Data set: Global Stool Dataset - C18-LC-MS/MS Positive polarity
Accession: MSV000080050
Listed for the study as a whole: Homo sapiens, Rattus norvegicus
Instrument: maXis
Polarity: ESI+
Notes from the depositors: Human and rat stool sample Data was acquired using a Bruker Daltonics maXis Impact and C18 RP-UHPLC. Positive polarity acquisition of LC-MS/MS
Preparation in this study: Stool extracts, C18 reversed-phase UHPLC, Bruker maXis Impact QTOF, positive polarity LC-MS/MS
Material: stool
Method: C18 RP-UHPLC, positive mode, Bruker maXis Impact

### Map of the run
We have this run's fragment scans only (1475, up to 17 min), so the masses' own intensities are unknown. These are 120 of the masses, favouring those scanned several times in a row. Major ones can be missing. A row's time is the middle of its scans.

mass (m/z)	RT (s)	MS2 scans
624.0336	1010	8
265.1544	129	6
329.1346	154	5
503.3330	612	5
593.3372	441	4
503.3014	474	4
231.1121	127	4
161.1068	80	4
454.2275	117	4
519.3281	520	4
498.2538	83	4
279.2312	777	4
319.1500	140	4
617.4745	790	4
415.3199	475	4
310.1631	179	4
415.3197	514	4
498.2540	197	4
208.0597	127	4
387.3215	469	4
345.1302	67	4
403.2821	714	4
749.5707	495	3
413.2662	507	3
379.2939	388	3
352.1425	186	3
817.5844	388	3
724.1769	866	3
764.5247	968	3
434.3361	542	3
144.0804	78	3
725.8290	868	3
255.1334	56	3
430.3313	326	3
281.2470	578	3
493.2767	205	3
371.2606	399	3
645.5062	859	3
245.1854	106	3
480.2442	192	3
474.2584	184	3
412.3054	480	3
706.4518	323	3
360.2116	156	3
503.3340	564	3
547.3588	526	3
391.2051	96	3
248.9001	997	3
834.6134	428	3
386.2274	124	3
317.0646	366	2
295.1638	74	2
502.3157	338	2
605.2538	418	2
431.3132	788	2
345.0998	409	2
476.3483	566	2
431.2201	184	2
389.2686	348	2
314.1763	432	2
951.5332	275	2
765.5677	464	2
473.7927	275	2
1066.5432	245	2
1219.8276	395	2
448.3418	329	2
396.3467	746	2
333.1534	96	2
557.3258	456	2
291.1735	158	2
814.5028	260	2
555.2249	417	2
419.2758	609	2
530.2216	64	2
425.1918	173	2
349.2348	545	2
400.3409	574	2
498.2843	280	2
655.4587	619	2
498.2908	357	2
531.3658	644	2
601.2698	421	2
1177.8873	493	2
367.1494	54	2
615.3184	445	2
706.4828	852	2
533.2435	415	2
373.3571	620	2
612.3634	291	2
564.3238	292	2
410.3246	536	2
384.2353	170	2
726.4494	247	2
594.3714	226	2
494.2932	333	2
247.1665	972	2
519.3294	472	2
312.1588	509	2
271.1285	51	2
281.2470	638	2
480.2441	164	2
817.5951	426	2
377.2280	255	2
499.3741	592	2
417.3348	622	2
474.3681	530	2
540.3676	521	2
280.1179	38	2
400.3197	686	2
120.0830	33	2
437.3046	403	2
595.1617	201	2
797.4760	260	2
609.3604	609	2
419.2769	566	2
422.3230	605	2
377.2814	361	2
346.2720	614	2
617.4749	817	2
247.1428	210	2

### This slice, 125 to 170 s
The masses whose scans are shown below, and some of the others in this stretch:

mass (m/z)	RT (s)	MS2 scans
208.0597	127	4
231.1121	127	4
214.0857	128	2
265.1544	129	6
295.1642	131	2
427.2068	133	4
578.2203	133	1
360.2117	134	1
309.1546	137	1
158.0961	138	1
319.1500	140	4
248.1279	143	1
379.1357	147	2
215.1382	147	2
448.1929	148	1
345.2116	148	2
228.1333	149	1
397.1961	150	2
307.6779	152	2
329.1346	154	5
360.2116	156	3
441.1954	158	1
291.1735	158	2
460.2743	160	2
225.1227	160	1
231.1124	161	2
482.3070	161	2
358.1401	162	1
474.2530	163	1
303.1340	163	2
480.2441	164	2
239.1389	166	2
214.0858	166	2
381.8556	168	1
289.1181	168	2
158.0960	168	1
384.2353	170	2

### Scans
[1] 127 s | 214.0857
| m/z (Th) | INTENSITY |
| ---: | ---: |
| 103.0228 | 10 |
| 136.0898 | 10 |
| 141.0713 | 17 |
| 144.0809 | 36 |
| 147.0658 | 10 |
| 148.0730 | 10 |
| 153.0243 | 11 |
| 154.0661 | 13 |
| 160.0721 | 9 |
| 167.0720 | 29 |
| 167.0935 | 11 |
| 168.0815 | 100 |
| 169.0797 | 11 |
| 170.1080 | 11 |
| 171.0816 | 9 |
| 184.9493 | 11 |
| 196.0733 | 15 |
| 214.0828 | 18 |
C13H12NO2+; most likely C13H11NO2 as [M+H]+. No structure assigned. (p = 0.79).
Peak assignments:
141.0713 C11H9+ (loss of C2H3NO2)
144.0809 C10H10N+ (loss of C3H2O2)
154.0661 C11H8N+ (loss of C2H4O2)
168.0815 C12H10N+ (loss of CH2O2)
171.0816 C12H11O+ (loss of HNCO)
196.0733 C13H10NO+ (loss of H2O)

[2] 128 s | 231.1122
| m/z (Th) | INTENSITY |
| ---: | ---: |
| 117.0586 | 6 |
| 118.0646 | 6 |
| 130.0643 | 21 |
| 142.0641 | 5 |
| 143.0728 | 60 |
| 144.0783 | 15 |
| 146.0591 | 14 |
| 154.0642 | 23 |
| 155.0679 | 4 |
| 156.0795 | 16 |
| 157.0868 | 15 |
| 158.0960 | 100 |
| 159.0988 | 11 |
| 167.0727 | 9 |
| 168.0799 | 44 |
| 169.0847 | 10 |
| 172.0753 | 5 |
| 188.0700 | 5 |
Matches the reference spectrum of Tetrahydroharman-3-carboxylic acid. Formula C13H14N2O2, ion [M+H]+, structure CC1NC(C(=O)O)Cc2c1[nH]c1ccccc21.
Peak assignments:
118.0646 C8H8N+ (loss of C5H7NO2)
130.0643 C9H8N+ indolylmethyl (quinolinium)
142.0641 C10H8N+ (loss of C3H7NO2)
146.0591 C9H8NO+ (loss of C4H7NO)
154.0642 C11H8N+ (loss of C2H7NO2)
156.0795 C11H10N+ (loss of C2H5NO2)
158.0960 C11H12N+ (loss of C2H3NO2)
168.0799 C12H10N+ (loss of CH5NO2)

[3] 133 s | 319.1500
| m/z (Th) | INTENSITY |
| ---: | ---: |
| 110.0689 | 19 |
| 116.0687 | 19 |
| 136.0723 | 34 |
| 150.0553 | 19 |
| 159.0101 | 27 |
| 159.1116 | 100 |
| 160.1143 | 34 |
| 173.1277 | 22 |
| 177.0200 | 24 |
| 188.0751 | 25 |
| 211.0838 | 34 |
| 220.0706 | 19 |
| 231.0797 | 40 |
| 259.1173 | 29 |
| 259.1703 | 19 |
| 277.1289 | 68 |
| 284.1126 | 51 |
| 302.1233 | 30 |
Best ion formula, uncertain: C14H19N6O3+. This scan alone may not settle the call. (p = 0.69).
Peak assignments:
136.0723 C3H10N3O3+ (loss of C11H9N3)
150.0553 C8H8NO2+ (loss of C6H11N5O)
159.1116 C7H15N2O2+ (loss of C7H4N4O)
220.0706 C10H10N3O3+ (loss of C4H9N3)
259.1173 C13H15N4O2+ (loss of CH4N2O)
277.1289 C13H17N4O3+ (loss of CH2N2)
284.1126 C14H14N5O2+ (loss of H2O + NH3)
302.1233 C14H16N5O3+ (loss of NH3)

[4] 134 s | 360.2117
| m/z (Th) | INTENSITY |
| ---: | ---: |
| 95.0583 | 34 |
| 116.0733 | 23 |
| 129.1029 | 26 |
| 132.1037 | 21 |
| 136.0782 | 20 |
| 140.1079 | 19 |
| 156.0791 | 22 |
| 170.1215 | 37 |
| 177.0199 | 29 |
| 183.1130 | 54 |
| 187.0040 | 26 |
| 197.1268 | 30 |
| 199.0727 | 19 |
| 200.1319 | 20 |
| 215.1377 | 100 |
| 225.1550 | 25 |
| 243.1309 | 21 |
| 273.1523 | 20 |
C16H30N3O6+; most likely C16H29N3O6 as [M+H]+. No structure assigned. This scan alone may not settle the call. (p = 0.85).
Peak assignments:
95.0583 C5H7N2+
129.1029 C6H13N2O+
140.1079 C8H14NO+
156.0791 C11H10N+
183.1130 C9H15N2O2+ (loss of C7H15NO4)
197.1268 C10H17N2O2+ (loss of C6H13NO4)
215.1377 C10H19N2O3+ (loss of C6H11NO3)
243.1309 C11H19N2O4+ (loss of C5H11NO2)

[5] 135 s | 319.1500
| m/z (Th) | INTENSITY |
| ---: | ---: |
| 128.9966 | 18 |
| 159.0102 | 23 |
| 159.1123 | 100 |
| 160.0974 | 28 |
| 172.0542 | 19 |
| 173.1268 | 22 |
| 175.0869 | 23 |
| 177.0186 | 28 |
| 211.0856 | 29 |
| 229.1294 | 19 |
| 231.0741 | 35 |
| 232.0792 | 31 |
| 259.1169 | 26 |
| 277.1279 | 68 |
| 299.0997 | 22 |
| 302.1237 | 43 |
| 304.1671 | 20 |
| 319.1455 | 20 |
Best ion formula, uncertain: C14H19N6O3+. This scan alone may not settle the call. (p = 0.70).
Peak assignments:
159.1123 C7H15N2O2+ (loss of C7H4N4O)
160.0974 C7H14NO3+ (loss of C7H5N5)
175.0869 C10H11N2O+ (loss of C4H8N4O2)
231.0741 C12H11N2O3+ (loss of C2H8N4)
259.1169 C13H15N4O2+ (loss of CH4N2O)
277.1279 C13H17N4O3+ (loss of CH2N2)
302.1237 C14H16N5O3+ (loss of NH3)

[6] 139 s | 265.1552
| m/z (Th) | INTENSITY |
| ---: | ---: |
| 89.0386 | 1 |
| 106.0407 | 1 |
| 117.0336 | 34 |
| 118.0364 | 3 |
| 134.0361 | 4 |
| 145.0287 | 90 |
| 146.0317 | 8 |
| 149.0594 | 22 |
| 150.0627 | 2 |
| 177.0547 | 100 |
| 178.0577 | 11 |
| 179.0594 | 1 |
Putatively Feruloylputrescine (C14H20N2O3, [M+H]+): c1c(C=CC(=O)NCCCCN)ccc(O)c1OC.
Peak assignments:
89.0386 C7H5+ (loss of C7H16N2O3)
117.0336 C8H5O+ (loss of C6H16N2O2)
145.0287 C9H5O2+
149.0594 C9H9O2+ (piece *C=Cc1ccc(O)c(OC)c1)
177.0547 C10H9O3+ feruloyl acylium

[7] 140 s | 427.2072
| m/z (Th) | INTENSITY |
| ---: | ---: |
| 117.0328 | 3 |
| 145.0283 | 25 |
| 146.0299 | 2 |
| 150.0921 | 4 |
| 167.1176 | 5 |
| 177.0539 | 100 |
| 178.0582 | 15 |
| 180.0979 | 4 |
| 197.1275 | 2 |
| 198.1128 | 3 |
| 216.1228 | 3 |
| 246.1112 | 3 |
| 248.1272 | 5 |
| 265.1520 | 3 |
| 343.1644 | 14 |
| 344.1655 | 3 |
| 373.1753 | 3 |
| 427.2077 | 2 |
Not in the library, but it fragments like Feruloylputrescine (COc1cc(C=CC(=O)NCCCCN)ccc1O) offset by +162.0528 = +C6H10O5. (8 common, 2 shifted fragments) Ion C20H31N2O8+, neutral C20H30N2O8. The scaffold is a hypothesis.
Peak assignments:
117.0328 C8H5O+
145.0283 C9H5O2+
177.0539 C10H9O3+
248.1272 C14H18NO3+ (loss of C6H13NO5)
427.2077 C20H31N2O8+ (precursor)

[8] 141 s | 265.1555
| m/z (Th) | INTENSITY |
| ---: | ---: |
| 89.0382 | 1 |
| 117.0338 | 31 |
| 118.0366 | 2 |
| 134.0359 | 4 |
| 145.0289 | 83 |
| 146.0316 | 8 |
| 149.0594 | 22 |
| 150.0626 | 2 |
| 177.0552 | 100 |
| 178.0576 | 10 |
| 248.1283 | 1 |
[M+H]+ of Feruloylputrescine (C14H20N2O3); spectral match. COc1cc(C=CC(=O)NCCCCN)ccc1O.
Peak assignments:
89.0382 C7H5+ (loss of C7H16N2O3)
117.0338 C8H5O+ (loss of C6H16N2O2)
145.0289 C9H5O2+
149.0594 C9H9O2+ (piece *C=Cc1ccc(O)c(OC)c1)
177.0552 C10H9O3+ feruloyl acylium
248.1283 C14H18NO3+ (loss of NH3)

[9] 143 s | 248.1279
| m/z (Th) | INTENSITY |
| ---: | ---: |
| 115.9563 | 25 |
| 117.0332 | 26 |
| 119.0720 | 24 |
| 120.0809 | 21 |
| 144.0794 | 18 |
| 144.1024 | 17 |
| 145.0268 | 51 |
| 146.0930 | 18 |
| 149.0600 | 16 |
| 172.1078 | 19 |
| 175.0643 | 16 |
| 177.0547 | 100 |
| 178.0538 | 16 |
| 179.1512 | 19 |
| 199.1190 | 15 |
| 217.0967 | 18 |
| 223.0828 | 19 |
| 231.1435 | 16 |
Best ion formula, uncertain: C14H18NO3+.

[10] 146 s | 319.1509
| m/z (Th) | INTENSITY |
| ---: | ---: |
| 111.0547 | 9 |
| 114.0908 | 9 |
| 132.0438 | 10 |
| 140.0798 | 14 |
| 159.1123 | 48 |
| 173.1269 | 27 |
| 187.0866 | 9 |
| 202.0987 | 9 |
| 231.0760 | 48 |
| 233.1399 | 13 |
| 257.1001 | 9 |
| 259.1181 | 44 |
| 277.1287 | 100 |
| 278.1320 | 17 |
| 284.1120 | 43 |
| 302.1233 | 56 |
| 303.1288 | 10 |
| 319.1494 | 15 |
Best ion formula, uncertain: C14H19N6O3+. (p = 0.74).
Peak assignments:
111.0547 C5H7N2O+
114.0908 C6H12NO+
132.0438 C8H6NO+ (loss of C6H13N5O2)
159.1123 C7H15N2O2+ (loss of C7H4N4O)
187.0866 C11H11N2O+ (loss of C3H8N4O2)
231.0760 C12H11N2O3+ (loss of C2H8N4)
233.1399 C12H17N4O+ (loss of C2H2N2O2)
257.1001 C13H13N4O2+ (loss of CH6N2O)
259.1181 C13H15N4O2+ (loss of CH4N2O)
277.1287 C13H17N4O3+ (loss of CH2N2)
284.1120 C14H14N5O2+ (loss of H2O + NH3)
302.1233 C14H16N5O3+ (loss of NH3)
319.1494 C14H19N6O3+ (precursor)

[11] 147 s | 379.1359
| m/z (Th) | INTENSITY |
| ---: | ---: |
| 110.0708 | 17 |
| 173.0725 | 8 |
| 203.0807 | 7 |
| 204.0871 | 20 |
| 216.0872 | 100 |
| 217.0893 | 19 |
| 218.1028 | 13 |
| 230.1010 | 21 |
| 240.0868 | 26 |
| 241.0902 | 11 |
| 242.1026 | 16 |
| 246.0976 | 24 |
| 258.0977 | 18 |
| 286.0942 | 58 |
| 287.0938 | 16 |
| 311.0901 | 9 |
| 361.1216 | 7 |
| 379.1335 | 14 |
C15H19N6O6+; most likely C15H18N6O6 as [M+H]+. No structure assigned. This scan alone may not settle the call. (p = 0.83).
Possible structures for C15H18N6O6 [M+H]+ (probability):
COC(=O)NC(C(=O)O)C(O)Cc1c(C)nc2n(C)c3nc[nH]c3c(=O)n12 (in silico) 0.18
other 0.82
Peak assignments:
110.0708 C5H8N3+
173.0725 C10H9N2O+
203.0807 C11H11N2O2+ (loss of C4H8N4O4)
286.0942 C13H12N5O3+ (loss of C2H7NO3)
311.0901 C14H11N6O3+
361.1216 C15H17N6O5+ (loss of H2O)
379.1335 C15H19N6O6+ (precursor)

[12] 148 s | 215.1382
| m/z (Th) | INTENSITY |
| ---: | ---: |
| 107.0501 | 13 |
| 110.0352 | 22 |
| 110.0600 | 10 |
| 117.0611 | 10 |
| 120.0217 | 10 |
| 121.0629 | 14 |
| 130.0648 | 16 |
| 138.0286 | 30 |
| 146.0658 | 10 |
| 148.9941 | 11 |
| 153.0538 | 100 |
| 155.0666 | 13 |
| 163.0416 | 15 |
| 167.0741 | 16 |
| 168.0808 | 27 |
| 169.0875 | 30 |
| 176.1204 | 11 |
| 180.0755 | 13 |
Best ion formula, uncertain: C10H19N2O3+. May be an in-source fragment. Some main peaks are unassigned, so the spectrum may be mixed.

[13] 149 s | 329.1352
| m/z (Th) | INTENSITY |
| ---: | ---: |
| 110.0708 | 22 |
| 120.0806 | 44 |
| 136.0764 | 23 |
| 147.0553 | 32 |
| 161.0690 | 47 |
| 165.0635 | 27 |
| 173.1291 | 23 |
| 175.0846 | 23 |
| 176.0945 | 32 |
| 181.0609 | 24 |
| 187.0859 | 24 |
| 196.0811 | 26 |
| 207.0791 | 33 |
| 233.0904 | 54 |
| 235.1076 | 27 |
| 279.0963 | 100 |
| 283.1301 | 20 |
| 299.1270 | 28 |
Best ion formula, uncertain: C14H21N2O7+. (p = 0.56).
Possible structures for C14H20N2O7 [M+H]+ (probability):
CC(=O)C=Cc1c(CCC(O)C(O)C(O)CO)[nH]c(=O)[nH]c1=O 0.07
Cc1cc(C)c(NCC(=O)C(O)C(O)C(O)CO)c([N+](=O)[O-])c1 (in silico) 0.06
other 0.87
Peak assignments:
120.0806 C8H10N+
136.0764 C8H10NO+ (loss of C6H11NO6)
147.0553 C8H7N2O+ (loss of C6H14O6)
161.0690 C9H9N2O+ (loss of C5H12O6)
173.1291 C8H17N2O2+ (loss of C6H4O5)
175.0846 C10H11N2O+ (loss of C4H10O6)
181.0609 C8H9N2O3+ (loss of C6H12O4)
187.0859 C11H11N2O+
196.0811 C6H14NO6+ (loss of C8H7NO)
233.0904 C12H13N2O3+
235.1076 C12H15N2O3+ (loss of C2H6O4)
279.0963 C13H15N2O5+
283.1301 C13H19N2O5+ (loss of CH2O2)

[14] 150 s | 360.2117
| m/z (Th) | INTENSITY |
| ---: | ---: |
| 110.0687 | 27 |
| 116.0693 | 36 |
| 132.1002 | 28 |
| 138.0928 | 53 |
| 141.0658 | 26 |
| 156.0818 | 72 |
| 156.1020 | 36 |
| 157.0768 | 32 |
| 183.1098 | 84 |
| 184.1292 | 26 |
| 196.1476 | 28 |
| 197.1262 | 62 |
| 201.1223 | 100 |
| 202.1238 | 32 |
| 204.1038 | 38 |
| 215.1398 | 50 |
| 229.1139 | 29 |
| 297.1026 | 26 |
C16H30N3O6+; most likely C16H29N3O6 as [M+H]+. No structure assigned. This scan alone may not settle the call. (p = 0.90).
Peak assignments:
116.0693 C5H10NO2+
132.1002 C6H14NO2+
138.0928 C8H12NO+
141.0658 C6H9N2O2+
156.0818 C11H10N+
156.1020 C8H14NO2+
157.0768 C10H9N2+
197.1262 C10H17N2O2+ (loss of C6H13NO4)
201.1223 C9H17N2O3+ (loss of C7H13NO3)
215.1398 C10H19N2O3+ (loss of C6H11NO3)

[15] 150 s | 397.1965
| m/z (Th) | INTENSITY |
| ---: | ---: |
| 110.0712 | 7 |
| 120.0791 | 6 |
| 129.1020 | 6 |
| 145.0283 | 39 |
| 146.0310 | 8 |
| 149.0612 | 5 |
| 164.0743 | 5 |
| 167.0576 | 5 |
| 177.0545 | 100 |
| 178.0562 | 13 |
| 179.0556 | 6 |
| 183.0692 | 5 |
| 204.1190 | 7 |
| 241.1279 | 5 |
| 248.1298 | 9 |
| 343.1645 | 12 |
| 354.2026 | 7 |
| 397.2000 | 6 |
C19H29N2O7+; most likely C19H28N2O7 as [M+H]+. No structure assigned. (p = 0.74).
Peak assignments:
120.0791 C8H10N+
129.1020 C6H13N2O+
145.0283 C9H5O2+
149.0612 C9H9O2+
177.0545 C10H9O3+
179.0556 C6H11O6+
241.1279 C9H21O7+ (loss of C10H8N2)
343.1645 C19H23N2O4+ (loss of 3 H2O)
397.2000 C19H29N2O7+ (precursor)

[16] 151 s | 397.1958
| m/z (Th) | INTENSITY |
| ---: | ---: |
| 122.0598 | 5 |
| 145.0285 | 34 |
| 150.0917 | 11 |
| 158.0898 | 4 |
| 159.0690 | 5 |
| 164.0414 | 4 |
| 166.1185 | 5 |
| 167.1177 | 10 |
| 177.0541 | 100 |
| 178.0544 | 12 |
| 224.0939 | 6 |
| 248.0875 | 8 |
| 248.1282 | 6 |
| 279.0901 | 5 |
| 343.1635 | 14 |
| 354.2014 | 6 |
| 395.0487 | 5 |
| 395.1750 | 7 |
C19H29N2O7+; most likely C19H28N2O7 as [M+H]+. No structure assigned. This scan alone may not settle the call. (p = 0.75).
Peak assignments:
122.0598 C7H8NO+
145.0285 C9H5O2+
150.0917 C9H12NO+
167.1177 C9H15N2O+
177.0541 C10H9O3+
224.0939 C11H14NO4+ (loss of C8H15NO3)
248.1282 C14H18NO3+ (loss of C5H11NO4)
343.1635 C19H23N2O4+ (loss of 3 H2O)

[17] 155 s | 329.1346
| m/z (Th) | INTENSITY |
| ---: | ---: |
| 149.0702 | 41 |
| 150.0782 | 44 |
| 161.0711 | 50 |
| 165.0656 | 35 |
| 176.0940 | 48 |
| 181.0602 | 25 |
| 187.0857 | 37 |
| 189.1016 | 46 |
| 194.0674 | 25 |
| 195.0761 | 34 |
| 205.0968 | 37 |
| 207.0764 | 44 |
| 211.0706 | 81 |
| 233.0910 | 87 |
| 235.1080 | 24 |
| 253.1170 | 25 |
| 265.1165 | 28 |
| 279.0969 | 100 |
Probably not a sample metabolite as such: calcium adduct ion, CaC10H27NO8+. (p = 0.52)

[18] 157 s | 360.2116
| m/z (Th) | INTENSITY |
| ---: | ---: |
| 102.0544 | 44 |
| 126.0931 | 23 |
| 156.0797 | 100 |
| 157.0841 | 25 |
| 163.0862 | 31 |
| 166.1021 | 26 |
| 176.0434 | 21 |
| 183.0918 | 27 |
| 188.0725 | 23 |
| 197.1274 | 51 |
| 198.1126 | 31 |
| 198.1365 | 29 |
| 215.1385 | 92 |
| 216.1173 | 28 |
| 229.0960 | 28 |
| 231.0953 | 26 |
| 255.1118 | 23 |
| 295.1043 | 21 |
C16H30N3O6+; most likely C16H29N3O6 as [M+H]+. No structure assigned. This scan alone may not settle the call. (p = 0.89).
Peak assignments:
102.0544 C4H8NO2+
156.0797 C11H10N+
163.0862 C9H11N2O+
176.0434 C8H6N3O2+
183.0918 C12H11N2+
188.0725 C11H10NO2+
197.1274 C10H17N2O2+ (loss of C6H13NO4)
198.1126 C10H16NO3+ (loss of C6H14N2O3)
215.1385 C10H19N2O3+ (loss of C6H11NO3)
229.0960 C13H13N2O2+
231.0953 C9H15N2O5+ (loss of C7H15NO)

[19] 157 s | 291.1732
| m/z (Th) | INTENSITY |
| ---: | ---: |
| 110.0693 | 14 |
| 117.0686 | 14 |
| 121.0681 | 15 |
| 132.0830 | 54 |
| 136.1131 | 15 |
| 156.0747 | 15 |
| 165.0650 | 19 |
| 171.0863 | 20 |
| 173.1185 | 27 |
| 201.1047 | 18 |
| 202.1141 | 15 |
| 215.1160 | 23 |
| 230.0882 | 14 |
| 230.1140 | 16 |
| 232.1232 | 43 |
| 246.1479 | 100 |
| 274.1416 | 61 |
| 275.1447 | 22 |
Fragments with one fitting formula: 136.1131 C9H14N+.

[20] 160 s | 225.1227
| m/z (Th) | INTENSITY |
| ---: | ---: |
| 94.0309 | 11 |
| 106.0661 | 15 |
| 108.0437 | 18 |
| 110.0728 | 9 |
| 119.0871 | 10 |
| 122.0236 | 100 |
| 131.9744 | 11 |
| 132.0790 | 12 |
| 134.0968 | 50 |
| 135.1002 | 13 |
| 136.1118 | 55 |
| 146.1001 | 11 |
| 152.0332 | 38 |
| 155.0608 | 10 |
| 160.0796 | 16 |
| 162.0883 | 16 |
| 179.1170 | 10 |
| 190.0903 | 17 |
Best ion formula, uncertain: C11H17N2O3+. (p = 0.54).
Peak assignments:
106.0661 C7H8N+ (loss of C4H9NO3)
108.0437 C6H6NO+ (loss of C5H11NO2)
119.0871 C9H11+ (loss of C2H6N2O3)
122.0236 C6H4NO2+ (loss of C5H13NO)
132.0790 C9H10N+ (loss of C2H7NO3)
134.0968 C9H12N+ (loss of C2H5NO3)
136.1118 C9H14N+ (loss of C2H3NO3)
152.0332 C7H6NO3+ (loss of C4H11N)
155.0608 C10H7N2+
179.1170 C10H15N2O+ (loss of CH2O2)

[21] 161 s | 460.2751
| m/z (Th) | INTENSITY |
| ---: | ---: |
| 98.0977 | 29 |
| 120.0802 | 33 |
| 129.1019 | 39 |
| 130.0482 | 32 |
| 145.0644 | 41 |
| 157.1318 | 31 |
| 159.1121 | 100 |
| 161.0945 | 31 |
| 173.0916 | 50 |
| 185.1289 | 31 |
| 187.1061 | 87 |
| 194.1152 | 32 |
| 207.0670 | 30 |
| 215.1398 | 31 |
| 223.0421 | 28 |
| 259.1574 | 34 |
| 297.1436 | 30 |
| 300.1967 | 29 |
Best ion formula, uncertain: C20H38N5O7+. This scan alone may not settle the call. (p = 0.60).
Peak assignments:
98.0977 C6H12N+
120.0802 C8H10N+
129.1019 C6H13N2O+
145.0644 C10H9O+
159.1121 C7H15N2O2+
173.0916 C7H13N2O3+
185.1289 C9H17N2O2+
215.1398 C10H19N2O3+

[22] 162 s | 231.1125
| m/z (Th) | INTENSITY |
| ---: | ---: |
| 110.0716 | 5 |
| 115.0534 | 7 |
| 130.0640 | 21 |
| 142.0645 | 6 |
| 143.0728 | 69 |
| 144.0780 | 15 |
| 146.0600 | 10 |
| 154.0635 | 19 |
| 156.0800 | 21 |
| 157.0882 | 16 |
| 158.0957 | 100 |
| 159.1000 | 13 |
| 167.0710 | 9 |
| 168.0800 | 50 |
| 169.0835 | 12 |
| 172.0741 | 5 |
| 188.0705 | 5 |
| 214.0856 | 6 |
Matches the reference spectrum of Tetrahydroharman-3-carboxylic acid. Formula C13H14N2O2, ion [M+H]+, structure CC1NC(C(=O)O)Cc2c1[nH]c1ccccc21.
Peak assignments:
115.0534 C9H7+ (loss of C4H8N2O2)
130.0640 C9H8N+ indolylmethyl (quinolinium)
142.0645 C10H8N+ (loss of C3H7NO2)
146.0600 C9H8NO+ (loss of C4H7NO)
154.0635 C11H8N+ (loss of C2H7NO2)
156.0800 C11H10N+ (loss of C2H5NO2)
158.0957 C11H12N+ (loss of C2H3NO2)
168.0800 C12H10N+ (loss of CH5NO2)

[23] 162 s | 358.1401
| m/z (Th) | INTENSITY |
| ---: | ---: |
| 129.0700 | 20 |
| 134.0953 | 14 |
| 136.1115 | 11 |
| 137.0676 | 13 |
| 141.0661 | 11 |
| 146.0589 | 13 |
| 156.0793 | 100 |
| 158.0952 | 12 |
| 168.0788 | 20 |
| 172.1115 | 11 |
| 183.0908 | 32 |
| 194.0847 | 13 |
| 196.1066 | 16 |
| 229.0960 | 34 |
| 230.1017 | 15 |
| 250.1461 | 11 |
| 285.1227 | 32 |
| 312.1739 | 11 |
Formula candidates: C18H20N3O5+, score 0.53. Top candidate: [M+H]+ of C18H19N3O5. Under C18H20N3O5+: fragment formulas: 285.1227 C16H17N2O3+, 229.0960 C13H13N2O2+, 196.1066 C9H14N3O2+, 183.0908 C12H11N2+, 172.1115 C12H14N+, 168.0788 C12H10N+, 158.0952 C11H12N+, 156.0793 C11H10N+, 146.0589 C9H8NO+, 141.0661 C6H9N2O2+, 136.1115 C9H14N+, 134.0953 C9H12N+, 129.0700 C10H9+. Losses from the precursor: C5H7NO3 to 229.0960.

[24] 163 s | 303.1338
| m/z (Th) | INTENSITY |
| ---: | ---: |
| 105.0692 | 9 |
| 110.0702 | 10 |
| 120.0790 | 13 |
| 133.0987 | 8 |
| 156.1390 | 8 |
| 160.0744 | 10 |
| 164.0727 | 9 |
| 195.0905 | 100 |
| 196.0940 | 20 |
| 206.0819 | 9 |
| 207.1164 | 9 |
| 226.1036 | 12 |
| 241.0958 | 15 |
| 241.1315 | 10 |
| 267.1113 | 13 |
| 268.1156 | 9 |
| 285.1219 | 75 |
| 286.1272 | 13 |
Best ion formula, uncertain: C16H19N2O4+. (p = 0.52).
Peak assignments:
105.0692 C8H9+ (loss of C8H10N2O4)
120.0790 C8H10N+ (loss of C8H9NO4)
133.0987 C5H13N2O2+ (loss of C11H6O2)
160.0744 C10H10NO+ (loss of C6H9NO3)
195.0905 C13H11N2+ (loss of C3H8O4)
206.0819 C11H12NO3+ (loss of C5H7NO)
241.0958 C14H13N2O2+ (loss of C2H6O2)
241.1315 C15H17N2O+ (loss of CH2O3)
267.1113 C16H15N2O2+ (loss of 2 H2O)
285.1219 C16H17N2O3+ (loss of H2O)

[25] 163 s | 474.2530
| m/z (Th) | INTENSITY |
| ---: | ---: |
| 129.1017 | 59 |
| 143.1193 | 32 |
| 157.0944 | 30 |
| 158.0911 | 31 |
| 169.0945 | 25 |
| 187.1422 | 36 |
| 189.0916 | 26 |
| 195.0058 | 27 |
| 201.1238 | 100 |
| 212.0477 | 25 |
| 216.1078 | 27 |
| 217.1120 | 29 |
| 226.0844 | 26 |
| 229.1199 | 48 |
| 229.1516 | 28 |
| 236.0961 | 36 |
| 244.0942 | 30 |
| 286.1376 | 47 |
C20H36N5O8+; most likely C20H35N5O8 as [M+H]+. No structure assigned. This scan alone may not settle the call. (p = 0.71).
Peak assignments:
129.1017 C6H13N2O+
143.1193 C7H15N2O+
158.0911 C6H12N3O2+
189.0916 C12H13O2+
201.1238 C9H17N2O3+
216.1078 C7H14N5O3+
236.0961 C6H14N5O5+

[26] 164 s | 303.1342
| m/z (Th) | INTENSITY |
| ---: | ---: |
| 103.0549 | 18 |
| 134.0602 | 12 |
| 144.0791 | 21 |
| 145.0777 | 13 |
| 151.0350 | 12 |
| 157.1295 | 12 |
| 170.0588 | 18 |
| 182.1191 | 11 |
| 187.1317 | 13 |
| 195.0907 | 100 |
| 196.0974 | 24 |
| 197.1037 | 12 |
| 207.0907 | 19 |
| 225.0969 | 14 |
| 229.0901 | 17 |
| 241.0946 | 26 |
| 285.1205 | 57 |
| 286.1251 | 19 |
Best ion formula, uncertain: C16H19N2O4+. (p = 0.63).
Peak assignments:
103.0549 C8H7+
134.0602 C8H8NO+ (loss of C8H11NO3)
144.0791 C10H10N+ (loss of C6H9NO4)
170.0588 C11H8NO+ (loss of C5H11NO3)
182.1191 C10H16NO2+ (loss of C6H3NO2)
195.0907 C13H11N2+ (loss of C3H8O4)
196.0974 C10H14NO3+ (loss of C6H5NO)
207.0907 C14H11N2+
241.0946 C14H13N2O2+ (loss of C2H6O2)
285.1205 C16H17N2O3+ (loss of H2O)

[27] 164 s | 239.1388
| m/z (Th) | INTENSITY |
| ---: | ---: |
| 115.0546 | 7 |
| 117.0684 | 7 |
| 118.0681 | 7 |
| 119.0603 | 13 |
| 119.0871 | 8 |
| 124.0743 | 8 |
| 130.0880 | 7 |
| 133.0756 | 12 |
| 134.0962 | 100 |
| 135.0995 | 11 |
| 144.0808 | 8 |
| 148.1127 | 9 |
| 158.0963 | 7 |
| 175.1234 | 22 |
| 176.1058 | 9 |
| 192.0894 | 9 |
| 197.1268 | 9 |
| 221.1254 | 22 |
Best ion formula, uncertain: C12H19N2O3+. (p = 0.52).
Peak assignments:
115.0546 C9H7+
117.0684 C9H9+ (loss of C3H10N2O3)
119.0603 C7H7N2+ (loss of C5H12O3)
119.0871 C9H11+ (loss of C3H8N2O3)
124.0743 C7H10NO+ (loss of C5H9NO2)
130.0880 C6H12NO2+ (loss of C6H7NO)
133.0756 C8H9N2+ (loss of C4H10O3)
134.0962 C9H12N+ (loss of C3H7NO3)
144.0808 C10H10N+
148.1127 C10H14N+ (loss of C2H5NO3)
158.0963 C11H12N+
175.1234 C11H15N2+ (loss of CH2O2 + H2O)
176.1058 C11H14NO+ (loss of CH5NO2)
197.1268 C10H17N2O2+ (loss of C2H2O)

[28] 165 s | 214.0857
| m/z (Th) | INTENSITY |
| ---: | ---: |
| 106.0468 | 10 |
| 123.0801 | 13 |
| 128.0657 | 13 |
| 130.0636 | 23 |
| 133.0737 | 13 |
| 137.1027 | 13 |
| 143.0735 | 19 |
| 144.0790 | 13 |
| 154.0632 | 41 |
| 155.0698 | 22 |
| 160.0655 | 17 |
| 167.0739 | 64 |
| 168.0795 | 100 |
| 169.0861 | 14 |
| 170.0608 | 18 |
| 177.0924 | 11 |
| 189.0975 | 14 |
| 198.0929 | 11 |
Appears at about the same time as scan 22, and the two masses fit one molecule, C13H14N2O2, as [M+H]+ there and [M+H-NH3]+ here. So this ion is probably C13H12NO2+.
Possible structures for C13H11NO2 [M+H]+ (probability):
2,3-dihydro-1H-cyclopenta[b]quinoline-9-carboxylic acid, O=C(O)c1c2c(nc3ccccc13)CCC2 0.15
4,9-dihydro-3H-carbazole-4-carboxylic acid, O=C(O)C1CC=Cc2[nH]c3ccccc3c21 0.04
other 0.81
Peak assignments:
130.0636 C9H8N+ (loss of C4H4O2)
144.0790 C10H10N+ (loss of C3H2O2)
154.0632 C11H8N+ (loss of C2H4O2)
168.0795 C12H10N+ (loss of CH2O2)
170.0608 C11H8NO+ (loss of C2H4O)

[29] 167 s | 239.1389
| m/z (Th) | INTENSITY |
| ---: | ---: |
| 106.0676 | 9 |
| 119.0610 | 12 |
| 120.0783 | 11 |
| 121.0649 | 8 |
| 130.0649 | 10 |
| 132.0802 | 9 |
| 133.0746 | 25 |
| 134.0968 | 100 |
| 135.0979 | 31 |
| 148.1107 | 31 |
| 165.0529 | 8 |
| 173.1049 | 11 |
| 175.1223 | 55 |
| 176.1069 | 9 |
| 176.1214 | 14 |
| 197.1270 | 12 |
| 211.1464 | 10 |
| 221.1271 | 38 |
C12H19N2O3+; most likely C12H18N2O3 as [M+H]+. No structure assigned. (p = 0.76).
Peak assignments:
119.0610 C7H7N2+ (loss of C5H12O3)
121.0649 C8H9O+ (loss of C4H10N2O2)
130.0649 C9H8N+
132.0802 C9H10N+ (loss of C3H9NO3)
133.0746 C8H9N2+ (loss of C4H10O3)
134.0968 C9H12N+ (loss of C3H7NO3)
148.1107 C10H14N+ (loss of C2H5NO3)
165.0529 C9H9O3+ (loss of C3H10N2)
175.1223 C11H15N2+ (loss of CH2O2 + H2O)
176.1069 C11H14NO+ (loss of CH5NO2)
197.1270 C10H17N2O2+ (loss of C2H2O)
221.1271 C12H17N2O2+ (loss of H2O)

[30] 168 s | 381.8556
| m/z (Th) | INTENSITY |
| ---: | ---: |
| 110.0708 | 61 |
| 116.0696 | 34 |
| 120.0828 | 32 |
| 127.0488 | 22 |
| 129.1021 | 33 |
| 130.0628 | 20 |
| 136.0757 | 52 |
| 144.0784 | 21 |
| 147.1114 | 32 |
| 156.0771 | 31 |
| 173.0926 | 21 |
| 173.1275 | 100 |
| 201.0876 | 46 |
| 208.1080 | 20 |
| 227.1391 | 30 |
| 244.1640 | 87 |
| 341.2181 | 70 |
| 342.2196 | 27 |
Fragments with one fitting formula: 116.0696 C5H10NO2+.

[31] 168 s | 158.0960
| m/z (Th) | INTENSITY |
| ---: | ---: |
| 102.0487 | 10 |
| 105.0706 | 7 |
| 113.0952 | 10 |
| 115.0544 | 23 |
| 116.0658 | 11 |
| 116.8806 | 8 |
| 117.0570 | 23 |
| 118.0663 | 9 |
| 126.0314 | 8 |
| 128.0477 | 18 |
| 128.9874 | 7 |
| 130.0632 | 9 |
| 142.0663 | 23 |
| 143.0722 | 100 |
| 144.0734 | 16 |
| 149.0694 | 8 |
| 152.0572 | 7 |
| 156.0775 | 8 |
C11H12N+; most likely C11H11N as [M+H]+. No structure assigned. (p = 0.74).
Peak assignments:
105.0706 C8H9+ (loss of C3H3N)
115.0544 C9H7+ (loss of C2H5N)
118.0663 C8H8N+ (loss of C3H4)
128.0477 C9H6N+ (loss of C2H6)
130.0632 C9H8N+ (loss of C2H4)
142.0663 C10H8N+ (loss of CH4)

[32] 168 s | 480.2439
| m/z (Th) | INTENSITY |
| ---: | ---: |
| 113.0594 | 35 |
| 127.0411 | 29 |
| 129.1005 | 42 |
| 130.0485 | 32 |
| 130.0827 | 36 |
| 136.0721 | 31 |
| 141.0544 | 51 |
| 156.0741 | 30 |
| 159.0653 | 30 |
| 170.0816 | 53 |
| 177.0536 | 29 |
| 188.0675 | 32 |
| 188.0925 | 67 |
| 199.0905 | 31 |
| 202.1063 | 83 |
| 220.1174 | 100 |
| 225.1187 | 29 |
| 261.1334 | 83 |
Unknown.

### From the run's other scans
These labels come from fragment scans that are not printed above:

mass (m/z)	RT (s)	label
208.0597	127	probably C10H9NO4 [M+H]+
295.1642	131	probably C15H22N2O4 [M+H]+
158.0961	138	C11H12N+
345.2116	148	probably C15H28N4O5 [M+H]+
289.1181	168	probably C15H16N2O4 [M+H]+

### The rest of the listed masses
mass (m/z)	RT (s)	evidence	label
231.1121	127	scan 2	putatively Tetrahydroharman-3-carboxylic acid, C13H14N2O2 [M+H]+
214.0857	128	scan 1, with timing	probably [M+H-NH3]+ of the molecule that gives 231.1121 (putatively Tetrahydroharman-3-carboxylic acid)
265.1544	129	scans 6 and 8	putatively Feruloylputrescine, C14H20N2O3 [M+H]+
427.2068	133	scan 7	C20H31N2O8+
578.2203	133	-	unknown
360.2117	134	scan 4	probably C16H29N3O6 [M+H]+
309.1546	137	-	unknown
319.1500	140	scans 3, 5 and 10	tentatively C14H19N6O3+
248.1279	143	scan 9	tentatively C14H18NO3+
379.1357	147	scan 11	probably C15H18N6O6 [M+H]+
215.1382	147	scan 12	tentatively C10H19N2O3+ (the spectrum may be mixed)
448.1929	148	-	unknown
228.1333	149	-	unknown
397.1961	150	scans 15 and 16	probably C19H28N2O7 [M+H]+
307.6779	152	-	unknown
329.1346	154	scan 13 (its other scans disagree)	tentatively C14H21N2O7+
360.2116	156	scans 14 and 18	probably C16H29N3O6 [M+H]+
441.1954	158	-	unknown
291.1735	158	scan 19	unknown
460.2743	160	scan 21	tentatively C20H38N5O7+
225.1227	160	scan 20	tentatively C11H17N2O3+
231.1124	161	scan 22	putatively Tetrahydroharman-3-carboxylic acid, C13H14N2O2 [M+H]+
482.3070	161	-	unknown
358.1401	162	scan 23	unknown
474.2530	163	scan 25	probably C20H35N5O8 [M+H]+
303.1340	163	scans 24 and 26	tentatively C16H19N2O4+
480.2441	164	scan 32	unknown
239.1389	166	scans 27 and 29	probably C12H18N2O3 [M+H]+
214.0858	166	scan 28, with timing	probably [M+H-NH3]+ of the molecule that gives 231.1124 (putatively Tetrahydroharman-3-carboxylic acid)
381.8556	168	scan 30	unknown
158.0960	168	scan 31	probably C11H11N [M+H]+
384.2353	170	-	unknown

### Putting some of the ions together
- At 127 s, 2 masses probably come from one molecule, putatively Tetrahydroharman-3-carboxylic acid (C13H14N2O2): 231.1121 [M+H]+ and 214.0857 [M+H-NH3]+.
- At 161 s, 2 masses probably come from one molecule, putatively Tetrahydroharman-3-carboxylic acid (C13H14N2O2): 231.1124 [M+H]+ and 214.0858 [M+H-NH3]+.